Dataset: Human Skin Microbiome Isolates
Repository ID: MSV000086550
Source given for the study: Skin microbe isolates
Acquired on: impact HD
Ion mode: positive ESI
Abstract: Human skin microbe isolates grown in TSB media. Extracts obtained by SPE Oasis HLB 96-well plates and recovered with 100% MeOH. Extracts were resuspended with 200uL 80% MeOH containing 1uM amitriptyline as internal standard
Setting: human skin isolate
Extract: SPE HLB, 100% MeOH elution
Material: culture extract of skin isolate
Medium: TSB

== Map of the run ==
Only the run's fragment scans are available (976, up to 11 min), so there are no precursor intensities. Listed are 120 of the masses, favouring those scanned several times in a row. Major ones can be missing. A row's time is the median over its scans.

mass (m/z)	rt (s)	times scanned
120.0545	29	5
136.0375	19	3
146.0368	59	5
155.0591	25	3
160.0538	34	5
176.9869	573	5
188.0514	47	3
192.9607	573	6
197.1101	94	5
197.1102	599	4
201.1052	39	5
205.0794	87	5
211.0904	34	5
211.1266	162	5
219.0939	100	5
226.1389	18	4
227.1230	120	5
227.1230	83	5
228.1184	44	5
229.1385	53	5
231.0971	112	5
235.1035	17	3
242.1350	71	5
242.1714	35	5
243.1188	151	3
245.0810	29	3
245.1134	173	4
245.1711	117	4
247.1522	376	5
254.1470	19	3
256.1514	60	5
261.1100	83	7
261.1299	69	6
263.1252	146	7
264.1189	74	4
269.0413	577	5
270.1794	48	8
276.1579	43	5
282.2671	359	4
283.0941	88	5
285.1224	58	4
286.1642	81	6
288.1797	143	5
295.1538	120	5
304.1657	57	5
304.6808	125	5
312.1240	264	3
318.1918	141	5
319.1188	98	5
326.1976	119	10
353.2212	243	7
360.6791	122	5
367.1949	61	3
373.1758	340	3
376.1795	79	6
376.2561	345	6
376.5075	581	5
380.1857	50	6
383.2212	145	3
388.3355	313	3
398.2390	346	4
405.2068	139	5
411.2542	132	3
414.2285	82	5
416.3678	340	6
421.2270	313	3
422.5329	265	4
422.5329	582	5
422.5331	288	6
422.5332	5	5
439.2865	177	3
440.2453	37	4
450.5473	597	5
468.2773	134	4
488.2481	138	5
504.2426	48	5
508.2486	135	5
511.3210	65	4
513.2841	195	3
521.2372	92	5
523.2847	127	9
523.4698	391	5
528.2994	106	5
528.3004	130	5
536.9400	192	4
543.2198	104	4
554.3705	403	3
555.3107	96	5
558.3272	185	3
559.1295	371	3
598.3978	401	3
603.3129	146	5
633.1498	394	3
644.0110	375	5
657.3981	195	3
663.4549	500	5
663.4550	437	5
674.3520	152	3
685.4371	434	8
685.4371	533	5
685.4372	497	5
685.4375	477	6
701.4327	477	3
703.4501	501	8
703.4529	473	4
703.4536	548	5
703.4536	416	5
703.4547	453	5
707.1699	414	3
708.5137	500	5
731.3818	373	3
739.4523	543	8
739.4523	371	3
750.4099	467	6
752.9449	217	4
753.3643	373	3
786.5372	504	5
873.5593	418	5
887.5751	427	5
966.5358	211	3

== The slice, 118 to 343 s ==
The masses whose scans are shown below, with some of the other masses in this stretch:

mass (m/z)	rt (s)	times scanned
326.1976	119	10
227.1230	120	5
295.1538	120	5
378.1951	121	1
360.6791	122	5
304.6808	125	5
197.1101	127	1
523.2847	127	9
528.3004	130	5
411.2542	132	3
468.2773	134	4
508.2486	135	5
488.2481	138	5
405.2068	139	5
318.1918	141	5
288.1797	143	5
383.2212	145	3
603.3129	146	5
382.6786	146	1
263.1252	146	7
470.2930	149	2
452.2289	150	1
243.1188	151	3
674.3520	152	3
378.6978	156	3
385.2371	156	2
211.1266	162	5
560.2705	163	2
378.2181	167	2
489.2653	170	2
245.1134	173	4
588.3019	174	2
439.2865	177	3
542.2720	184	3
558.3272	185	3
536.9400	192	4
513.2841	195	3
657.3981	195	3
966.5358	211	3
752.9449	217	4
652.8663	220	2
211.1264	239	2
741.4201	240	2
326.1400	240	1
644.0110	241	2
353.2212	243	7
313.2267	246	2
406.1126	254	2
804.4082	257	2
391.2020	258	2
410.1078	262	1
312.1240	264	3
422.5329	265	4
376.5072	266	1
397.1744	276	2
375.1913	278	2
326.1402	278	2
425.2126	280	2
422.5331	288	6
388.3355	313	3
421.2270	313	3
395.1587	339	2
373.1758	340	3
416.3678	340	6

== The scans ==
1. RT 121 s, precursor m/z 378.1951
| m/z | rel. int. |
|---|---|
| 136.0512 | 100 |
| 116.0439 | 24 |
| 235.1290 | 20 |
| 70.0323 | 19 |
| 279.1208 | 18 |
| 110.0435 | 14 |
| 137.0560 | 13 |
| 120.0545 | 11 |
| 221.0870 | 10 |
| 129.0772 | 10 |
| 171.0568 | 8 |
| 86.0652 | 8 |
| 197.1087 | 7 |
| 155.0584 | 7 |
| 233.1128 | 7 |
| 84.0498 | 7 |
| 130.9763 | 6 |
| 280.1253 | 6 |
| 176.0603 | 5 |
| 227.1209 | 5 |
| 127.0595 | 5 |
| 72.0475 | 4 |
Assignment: Reads as magnesium adduct ion (MgC11H31N4O7Na+). (p = 0.76)

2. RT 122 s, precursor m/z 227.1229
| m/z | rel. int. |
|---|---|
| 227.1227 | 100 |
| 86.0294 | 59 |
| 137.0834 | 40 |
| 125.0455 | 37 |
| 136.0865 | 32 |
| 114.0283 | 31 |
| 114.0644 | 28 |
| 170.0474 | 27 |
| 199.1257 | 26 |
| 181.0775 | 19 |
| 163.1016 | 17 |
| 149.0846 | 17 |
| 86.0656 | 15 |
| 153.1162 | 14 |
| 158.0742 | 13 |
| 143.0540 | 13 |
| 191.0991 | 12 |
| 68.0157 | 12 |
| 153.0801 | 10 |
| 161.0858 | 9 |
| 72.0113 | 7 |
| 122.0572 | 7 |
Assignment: No confident formula. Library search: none.

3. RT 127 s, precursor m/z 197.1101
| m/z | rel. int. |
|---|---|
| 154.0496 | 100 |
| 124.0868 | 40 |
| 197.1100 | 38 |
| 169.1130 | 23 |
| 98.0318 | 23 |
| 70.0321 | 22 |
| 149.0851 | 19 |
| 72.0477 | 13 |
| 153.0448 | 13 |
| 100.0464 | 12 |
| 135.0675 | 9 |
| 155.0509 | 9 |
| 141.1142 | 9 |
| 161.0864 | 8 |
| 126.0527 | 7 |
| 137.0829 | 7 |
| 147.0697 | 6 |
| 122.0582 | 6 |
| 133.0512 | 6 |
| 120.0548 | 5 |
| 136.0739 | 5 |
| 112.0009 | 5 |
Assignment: No confident formula. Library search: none.

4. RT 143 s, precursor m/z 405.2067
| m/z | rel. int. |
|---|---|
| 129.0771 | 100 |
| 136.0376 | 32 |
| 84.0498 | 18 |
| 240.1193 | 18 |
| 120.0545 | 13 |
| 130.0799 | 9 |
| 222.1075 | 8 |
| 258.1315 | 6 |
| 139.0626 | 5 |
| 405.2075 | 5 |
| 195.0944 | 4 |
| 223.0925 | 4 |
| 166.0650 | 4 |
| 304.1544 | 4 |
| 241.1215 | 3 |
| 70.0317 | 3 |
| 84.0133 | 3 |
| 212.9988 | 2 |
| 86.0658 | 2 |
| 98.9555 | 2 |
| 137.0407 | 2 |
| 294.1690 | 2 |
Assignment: Reads as magnesium adduct ion (MgC14H34N2O8Na+). (p = 0.58)

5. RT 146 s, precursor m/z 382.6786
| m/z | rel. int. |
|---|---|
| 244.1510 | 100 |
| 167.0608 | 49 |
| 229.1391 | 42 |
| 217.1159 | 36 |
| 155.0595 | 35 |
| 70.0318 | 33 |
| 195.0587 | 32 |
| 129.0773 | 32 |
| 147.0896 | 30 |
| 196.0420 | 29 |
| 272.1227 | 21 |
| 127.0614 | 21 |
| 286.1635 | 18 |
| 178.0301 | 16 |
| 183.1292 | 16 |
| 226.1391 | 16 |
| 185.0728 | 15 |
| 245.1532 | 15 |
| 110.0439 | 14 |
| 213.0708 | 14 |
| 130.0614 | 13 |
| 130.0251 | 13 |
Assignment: Fragments with one fitting formula: 167.0608 C11H7N2+. No confident formula. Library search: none.

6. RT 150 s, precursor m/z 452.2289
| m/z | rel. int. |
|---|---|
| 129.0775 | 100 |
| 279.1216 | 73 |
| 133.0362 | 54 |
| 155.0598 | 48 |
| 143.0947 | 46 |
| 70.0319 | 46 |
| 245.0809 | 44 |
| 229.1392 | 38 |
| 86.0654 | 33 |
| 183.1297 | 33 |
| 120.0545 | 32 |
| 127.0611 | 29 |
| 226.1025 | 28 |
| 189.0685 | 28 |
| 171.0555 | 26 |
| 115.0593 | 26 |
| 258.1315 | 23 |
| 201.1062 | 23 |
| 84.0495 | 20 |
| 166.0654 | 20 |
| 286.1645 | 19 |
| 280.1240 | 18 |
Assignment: Fragments with one fitting formula: 166.0654 C12H8N+. No confident formula. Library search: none.

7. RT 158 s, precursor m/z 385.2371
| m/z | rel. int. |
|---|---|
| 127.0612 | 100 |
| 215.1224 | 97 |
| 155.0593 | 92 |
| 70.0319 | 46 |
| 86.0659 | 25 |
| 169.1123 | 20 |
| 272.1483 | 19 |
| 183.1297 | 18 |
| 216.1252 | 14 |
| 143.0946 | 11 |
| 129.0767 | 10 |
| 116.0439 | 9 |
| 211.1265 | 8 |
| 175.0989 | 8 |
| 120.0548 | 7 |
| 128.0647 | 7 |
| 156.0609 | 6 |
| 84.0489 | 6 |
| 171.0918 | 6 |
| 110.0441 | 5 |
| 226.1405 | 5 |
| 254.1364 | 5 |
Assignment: Fragments with one fitting formula: 171.0918 C11H11N2+. No confident formula. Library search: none.

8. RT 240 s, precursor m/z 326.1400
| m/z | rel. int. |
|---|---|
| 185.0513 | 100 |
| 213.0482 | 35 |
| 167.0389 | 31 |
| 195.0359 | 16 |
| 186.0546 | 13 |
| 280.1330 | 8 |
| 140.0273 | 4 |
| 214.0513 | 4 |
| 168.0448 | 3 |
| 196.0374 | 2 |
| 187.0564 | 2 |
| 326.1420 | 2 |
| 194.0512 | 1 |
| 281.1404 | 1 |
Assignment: Tentative composition C19H20NO4+. Much of the strong signal is not assigned to this ion.

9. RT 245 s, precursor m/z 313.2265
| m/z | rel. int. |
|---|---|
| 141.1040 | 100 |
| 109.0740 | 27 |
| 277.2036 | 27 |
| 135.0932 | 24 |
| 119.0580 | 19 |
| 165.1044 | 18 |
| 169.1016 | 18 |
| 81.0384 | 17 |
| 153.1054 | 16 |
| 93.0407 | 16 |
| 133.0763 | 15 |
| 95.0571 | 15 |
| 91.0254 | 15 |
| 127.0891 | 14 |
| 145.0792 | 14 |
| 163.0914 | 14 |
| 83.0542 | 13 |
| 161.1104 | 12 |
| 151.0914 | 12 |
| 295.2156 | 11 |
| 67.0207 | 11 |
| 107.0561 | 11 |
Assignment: Precursor loses H2O to 295.2156. Fragments with one fitting formula: 169.1016 C13H13+, 133.0763 C8H9N2+. No confident formula. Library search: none.

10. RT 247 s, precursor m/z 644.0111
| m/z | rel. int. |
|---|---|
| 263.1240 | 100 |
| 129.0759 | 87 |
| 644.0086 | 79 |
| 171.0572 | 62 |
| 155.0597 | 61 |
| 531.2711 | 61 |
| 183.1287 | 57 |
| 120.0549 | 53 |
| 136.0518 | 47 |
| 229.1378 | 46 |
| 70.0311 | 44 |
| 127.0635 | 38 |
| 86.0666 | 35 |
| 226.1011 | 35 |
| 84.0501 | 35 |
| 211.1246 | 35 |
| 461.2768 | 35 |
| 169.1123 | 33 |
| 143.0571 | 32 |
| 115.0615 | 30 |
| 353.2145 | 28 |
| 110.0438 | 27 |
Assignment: Level 4: C20H18Cl2FN7O10 | [M+K]+.
Peak formulas, by exact mass: m/z 644.0086 C20H18Cl2FKN7O10+ precursor | m/z 211.1246 C11H16FN2O+ | m/z 183.1287 C10H16FN2+ | m/z 155.0597 C10H7N2+ | m/z 120.0549 C6H6N3+ | m/z 110.0438 C2H8NO4+

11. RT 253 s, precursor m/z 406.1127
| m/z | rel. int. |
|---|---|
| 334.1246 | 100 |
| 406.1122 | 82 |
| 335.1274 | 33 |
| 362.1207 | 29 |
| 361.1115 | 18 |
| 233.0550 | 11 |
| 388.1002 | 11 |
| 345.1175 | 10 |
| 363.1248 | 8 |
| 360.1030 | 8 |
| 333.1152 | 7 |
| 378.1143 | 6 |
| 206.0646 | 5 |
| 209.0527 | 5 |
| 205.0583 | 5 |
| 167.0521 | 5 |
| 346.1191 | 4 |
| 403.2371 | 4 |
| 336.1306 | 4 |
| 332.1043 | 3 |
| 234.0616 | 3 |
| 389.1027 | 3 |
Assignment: Precursor loses H2O to 388.1002. Tentative formulas, best first: C19H19F2N3O3P+, score 0.91. The first would be C19H18F2N3O3P as [M+H]+. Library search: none.

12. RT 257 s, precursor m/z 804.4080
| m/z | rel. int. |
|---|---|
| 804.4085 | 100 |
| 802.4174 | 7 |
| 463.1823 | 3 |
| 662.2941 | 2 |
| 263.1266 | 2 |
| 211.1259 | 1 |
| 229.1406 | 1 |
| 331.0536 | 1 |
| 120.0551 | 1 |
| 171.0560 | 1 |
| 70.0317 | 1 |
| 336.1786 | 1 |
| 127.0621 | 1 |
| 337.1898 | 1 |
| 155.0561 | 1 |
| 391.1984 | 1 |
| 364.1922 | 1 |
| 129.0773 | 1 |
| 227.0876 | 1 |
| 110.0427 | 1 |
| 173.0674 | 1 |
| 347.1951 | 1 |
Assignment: Fragments with one fitting formula: 120.0551 C6H6N3+. No confident formula. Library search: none.

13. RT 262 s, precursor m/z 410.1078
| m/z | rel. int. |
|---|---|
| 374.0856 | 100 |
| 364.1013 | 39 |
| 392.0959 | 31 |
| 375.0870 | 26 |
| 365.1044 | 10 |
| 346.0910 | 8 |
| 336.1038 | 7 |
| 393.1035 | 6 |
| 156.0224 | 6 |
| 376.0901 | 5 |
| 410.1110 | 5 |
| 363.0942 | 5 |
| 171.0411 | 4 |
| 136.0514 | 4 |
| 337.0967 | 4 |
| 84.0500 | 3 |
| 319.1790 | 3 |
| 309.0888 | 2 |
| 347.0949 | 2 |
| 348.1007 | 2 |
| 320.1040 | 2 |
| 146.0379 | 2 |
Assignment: Precursor loses H2O to 392.0959, 2 H2O to 374.0856, CH2O2 to 364.1013. No confident formula. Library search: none.

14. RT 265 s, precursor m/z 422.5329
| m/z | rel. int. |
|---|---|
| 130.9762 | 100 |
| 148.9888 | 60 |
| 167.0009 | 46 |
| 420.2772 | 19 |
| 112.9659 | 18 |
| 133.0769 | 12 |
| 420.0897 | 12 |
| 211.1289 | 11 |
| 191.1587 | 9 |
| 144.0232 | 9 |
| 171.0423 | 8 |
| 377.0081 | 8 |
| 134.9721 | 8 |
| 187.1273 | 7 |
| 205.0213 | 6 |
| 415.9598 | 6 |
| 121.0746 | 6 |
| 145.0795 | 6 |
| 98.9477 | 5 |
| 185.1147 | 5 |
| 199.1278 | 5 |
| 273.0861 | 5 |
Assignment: Reads as inorganic or metal-containing ion. (p = 0.80)

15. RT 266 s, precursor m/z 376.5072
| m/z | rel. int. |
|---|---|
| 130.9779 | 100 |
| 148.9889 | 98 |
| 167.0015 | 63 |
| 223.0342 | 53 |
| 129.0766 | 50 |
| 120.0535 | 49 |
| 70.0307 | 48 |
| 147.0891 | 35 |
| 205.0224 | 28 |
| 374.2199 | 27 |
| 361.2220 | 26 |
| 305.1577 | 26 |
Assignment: Reads as inorganic or metal-containing ion. This scan alone may not settle the call. (p = 0.78)

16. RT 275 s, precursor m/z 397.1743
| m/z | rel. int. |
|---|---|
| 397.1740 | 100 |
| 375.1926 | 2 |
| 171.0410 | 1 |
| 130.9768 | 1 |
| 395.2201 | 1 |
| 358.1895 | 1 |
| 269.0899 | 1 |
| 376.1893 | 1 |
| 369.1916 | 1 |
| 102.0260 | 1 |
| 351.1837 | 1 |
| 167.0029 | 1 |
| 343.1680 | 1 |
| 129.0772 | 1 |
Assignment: Tentative composition C20H26N2NaO5+. This scan alone may not settle the call.

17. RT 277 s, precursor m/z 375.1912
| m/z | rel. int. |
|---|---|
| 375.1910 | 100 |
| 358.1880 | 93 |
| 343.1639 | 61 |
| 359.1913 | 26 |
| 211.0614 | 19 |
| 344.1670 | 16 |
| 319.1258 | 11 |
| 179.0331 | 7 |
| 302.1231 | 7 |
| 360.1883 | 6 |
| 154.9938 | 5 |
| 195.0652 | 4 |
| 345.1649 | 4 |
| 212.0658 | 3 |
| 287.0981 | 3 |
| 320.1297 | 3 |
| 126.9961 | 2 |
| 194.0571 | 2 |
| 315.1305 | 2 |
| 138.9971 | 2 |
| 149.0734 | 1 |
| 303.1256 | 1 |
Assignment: Tentative composition C20H27N2O5+. This ion alone may not settle the call.

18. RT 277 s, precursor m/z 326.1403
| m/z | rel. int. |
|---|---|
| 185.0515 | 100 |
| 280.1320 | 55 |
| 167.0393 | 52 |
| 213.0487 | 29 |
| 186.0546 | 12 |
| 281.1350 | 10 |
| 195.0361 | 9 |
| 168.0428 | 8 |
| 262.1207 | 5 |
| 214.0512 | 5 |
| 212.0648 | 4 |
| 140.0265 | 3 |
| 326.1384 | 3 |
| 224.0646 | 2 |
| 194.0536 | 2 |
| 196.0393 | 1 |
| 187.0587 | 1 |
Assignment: Tentative composition C19H20NO4+. Much of the strong signal is not assigned to this ion.

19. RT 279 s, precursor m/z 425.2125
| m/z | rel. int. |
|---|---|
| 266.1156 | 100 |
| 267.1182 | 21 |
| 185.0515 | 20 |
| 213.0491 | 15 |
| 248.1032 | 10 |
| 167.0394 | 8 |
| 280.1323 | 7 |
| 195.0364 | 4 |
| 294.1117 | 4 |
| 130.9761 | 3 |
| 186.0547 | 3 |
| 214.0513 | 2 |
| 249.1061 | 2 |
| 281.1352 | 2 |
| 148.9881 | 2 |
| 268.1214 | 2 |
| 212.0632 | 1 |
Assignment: No confident formula. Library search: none.

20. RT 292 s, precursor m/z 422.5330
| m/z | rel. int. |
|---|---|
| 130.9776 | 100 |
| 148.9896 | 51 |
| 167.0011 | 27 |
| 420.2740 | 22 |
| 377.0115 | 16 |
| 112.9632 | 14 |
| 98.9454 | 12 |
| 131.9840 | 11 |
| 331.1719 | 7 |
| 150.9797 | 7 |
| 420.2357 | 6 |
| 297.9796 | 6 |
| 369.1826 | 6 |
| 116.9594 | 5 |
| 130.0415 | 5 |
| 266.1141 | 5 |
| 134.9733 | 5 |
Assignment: Reads as inorganic or metal-containing ion. (p = 0.80)

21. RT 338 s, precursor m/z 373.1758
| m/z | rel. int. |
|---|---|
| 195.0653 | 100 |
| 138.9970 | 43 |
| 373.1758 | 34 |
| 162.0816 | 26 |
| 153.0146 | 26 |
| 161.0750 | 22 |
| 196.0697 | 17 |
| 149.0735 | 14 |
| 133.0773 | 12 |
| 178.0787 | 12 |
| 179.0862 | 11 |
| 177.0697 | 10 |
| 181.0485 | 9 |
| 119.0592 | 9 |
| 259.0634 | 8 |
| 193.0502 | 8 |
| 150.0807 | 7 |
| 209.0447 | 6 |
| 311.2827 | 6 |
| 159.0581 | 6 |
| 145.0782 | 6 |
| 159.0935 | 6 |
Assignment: Tentative composition C20H25N2O5+. This ion alone may not settle the call.

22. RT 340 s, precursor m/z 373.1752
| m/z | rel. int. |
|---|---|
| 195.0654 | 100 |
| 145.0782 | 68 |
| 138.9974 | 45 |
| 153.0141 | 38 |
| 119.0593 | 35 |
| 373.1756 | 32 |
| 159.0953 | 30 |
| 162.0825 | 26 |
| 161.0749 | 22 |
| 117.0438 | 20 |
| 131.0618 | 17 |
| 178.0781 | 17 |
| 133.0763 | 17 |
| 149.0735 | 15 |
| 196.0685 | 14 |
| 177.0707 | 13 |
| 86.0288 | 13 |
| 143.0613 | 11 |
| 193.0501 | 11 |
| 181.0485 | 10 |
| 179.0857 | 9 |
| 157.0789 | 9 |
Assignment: Tentative composition C20H25N2O5+. This ion alone may not settle the call.

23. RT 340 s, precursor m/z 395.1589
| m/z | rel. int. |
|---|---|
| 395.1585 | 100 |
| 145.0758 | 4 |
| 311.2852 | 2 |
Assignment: Tentative composition C20H24N2NaO5+. This scan alone may not settle the call. (p = 0.90).
Peak formulas, by exact mass: m/z 395.1585 C20H24N2NaO5+ precursor | m/z 145.0758 C9H9N2+

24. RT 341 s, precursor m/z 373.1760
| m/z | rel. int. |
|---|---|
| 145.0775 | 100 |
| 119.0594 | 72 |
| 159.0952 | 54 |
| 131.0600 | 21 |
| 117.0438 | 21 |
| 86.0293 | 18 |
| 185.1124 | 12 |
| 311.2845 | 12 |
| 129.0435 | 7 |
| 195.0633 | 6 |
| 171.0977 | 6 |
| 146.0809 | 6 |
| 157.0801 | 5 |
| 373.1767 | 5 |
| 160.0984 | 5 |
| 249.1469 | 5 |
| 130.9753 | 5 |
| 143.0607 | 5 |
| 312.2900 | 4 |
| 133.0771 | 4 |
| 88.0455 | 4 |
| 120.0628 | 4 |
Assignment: Tentative composition C20H25N2O5+. This ion alone may not settle the call.

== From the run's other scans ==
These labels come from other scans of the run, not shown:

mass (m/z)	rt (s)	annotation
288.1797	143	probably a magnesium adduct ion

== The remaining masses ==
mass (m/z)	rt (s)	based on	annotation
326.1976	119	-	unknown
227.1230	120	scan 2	unknown
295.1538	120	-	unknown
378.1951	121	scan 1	probably a magnesium adduct ion
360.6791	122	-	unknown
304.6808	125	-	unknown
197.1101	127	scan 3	unknown
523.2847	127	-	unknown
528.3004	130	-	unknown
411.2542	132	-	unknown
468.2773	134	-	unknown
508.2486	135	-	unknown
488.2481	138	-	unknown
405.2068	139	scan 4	probably a magnesium adduct ion
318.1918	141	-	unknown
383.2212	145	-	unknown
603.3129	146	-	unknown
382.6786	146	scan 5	unknown
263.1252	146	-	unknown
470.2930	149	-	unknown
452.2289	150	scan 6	unknown
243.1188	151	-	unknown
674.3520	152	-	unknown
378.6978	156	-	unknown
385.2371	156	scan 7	unknown
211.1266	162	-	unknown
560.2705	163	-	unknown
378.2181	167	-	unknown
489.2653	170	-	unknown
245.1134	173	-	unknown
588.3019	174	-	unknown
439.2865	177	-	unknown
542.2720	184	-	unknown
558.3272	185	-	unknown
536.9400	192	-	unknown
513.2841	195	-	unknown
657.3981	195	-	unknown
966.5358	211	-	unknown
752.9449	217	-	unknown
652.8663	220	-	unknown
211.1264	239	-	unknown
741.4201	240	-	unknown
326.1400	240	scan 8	tentatively C19H20NO4+ (the spectrum may be mixed)
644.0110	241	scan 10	probably C20H18Cl2FN7O10 [M+K]+
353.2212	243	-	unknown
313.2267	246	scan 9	unknown
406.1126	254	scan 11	unknown
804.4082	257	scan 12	unknown
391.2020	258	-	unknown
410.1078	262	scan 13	unknown
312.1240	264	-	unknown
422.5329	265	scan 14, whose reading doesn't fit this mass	unknown
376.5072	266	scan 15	probably an inorganic or metal-containing ion
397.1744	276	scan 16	tentatively C20H26N2NaO5+
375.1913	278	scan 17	tentatively C20H27N2O5+
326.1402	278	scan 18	tentatively C19H20NO4+ (the spectrum may be mixed)
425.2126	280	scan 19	unknown
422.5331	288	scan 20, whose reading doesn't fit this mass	unknown
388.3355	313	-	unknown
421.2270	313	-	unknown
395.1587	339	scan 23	tentatively C20H24N2NaO5+
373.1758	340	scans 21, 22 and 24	tentatively C20H25N2O5+
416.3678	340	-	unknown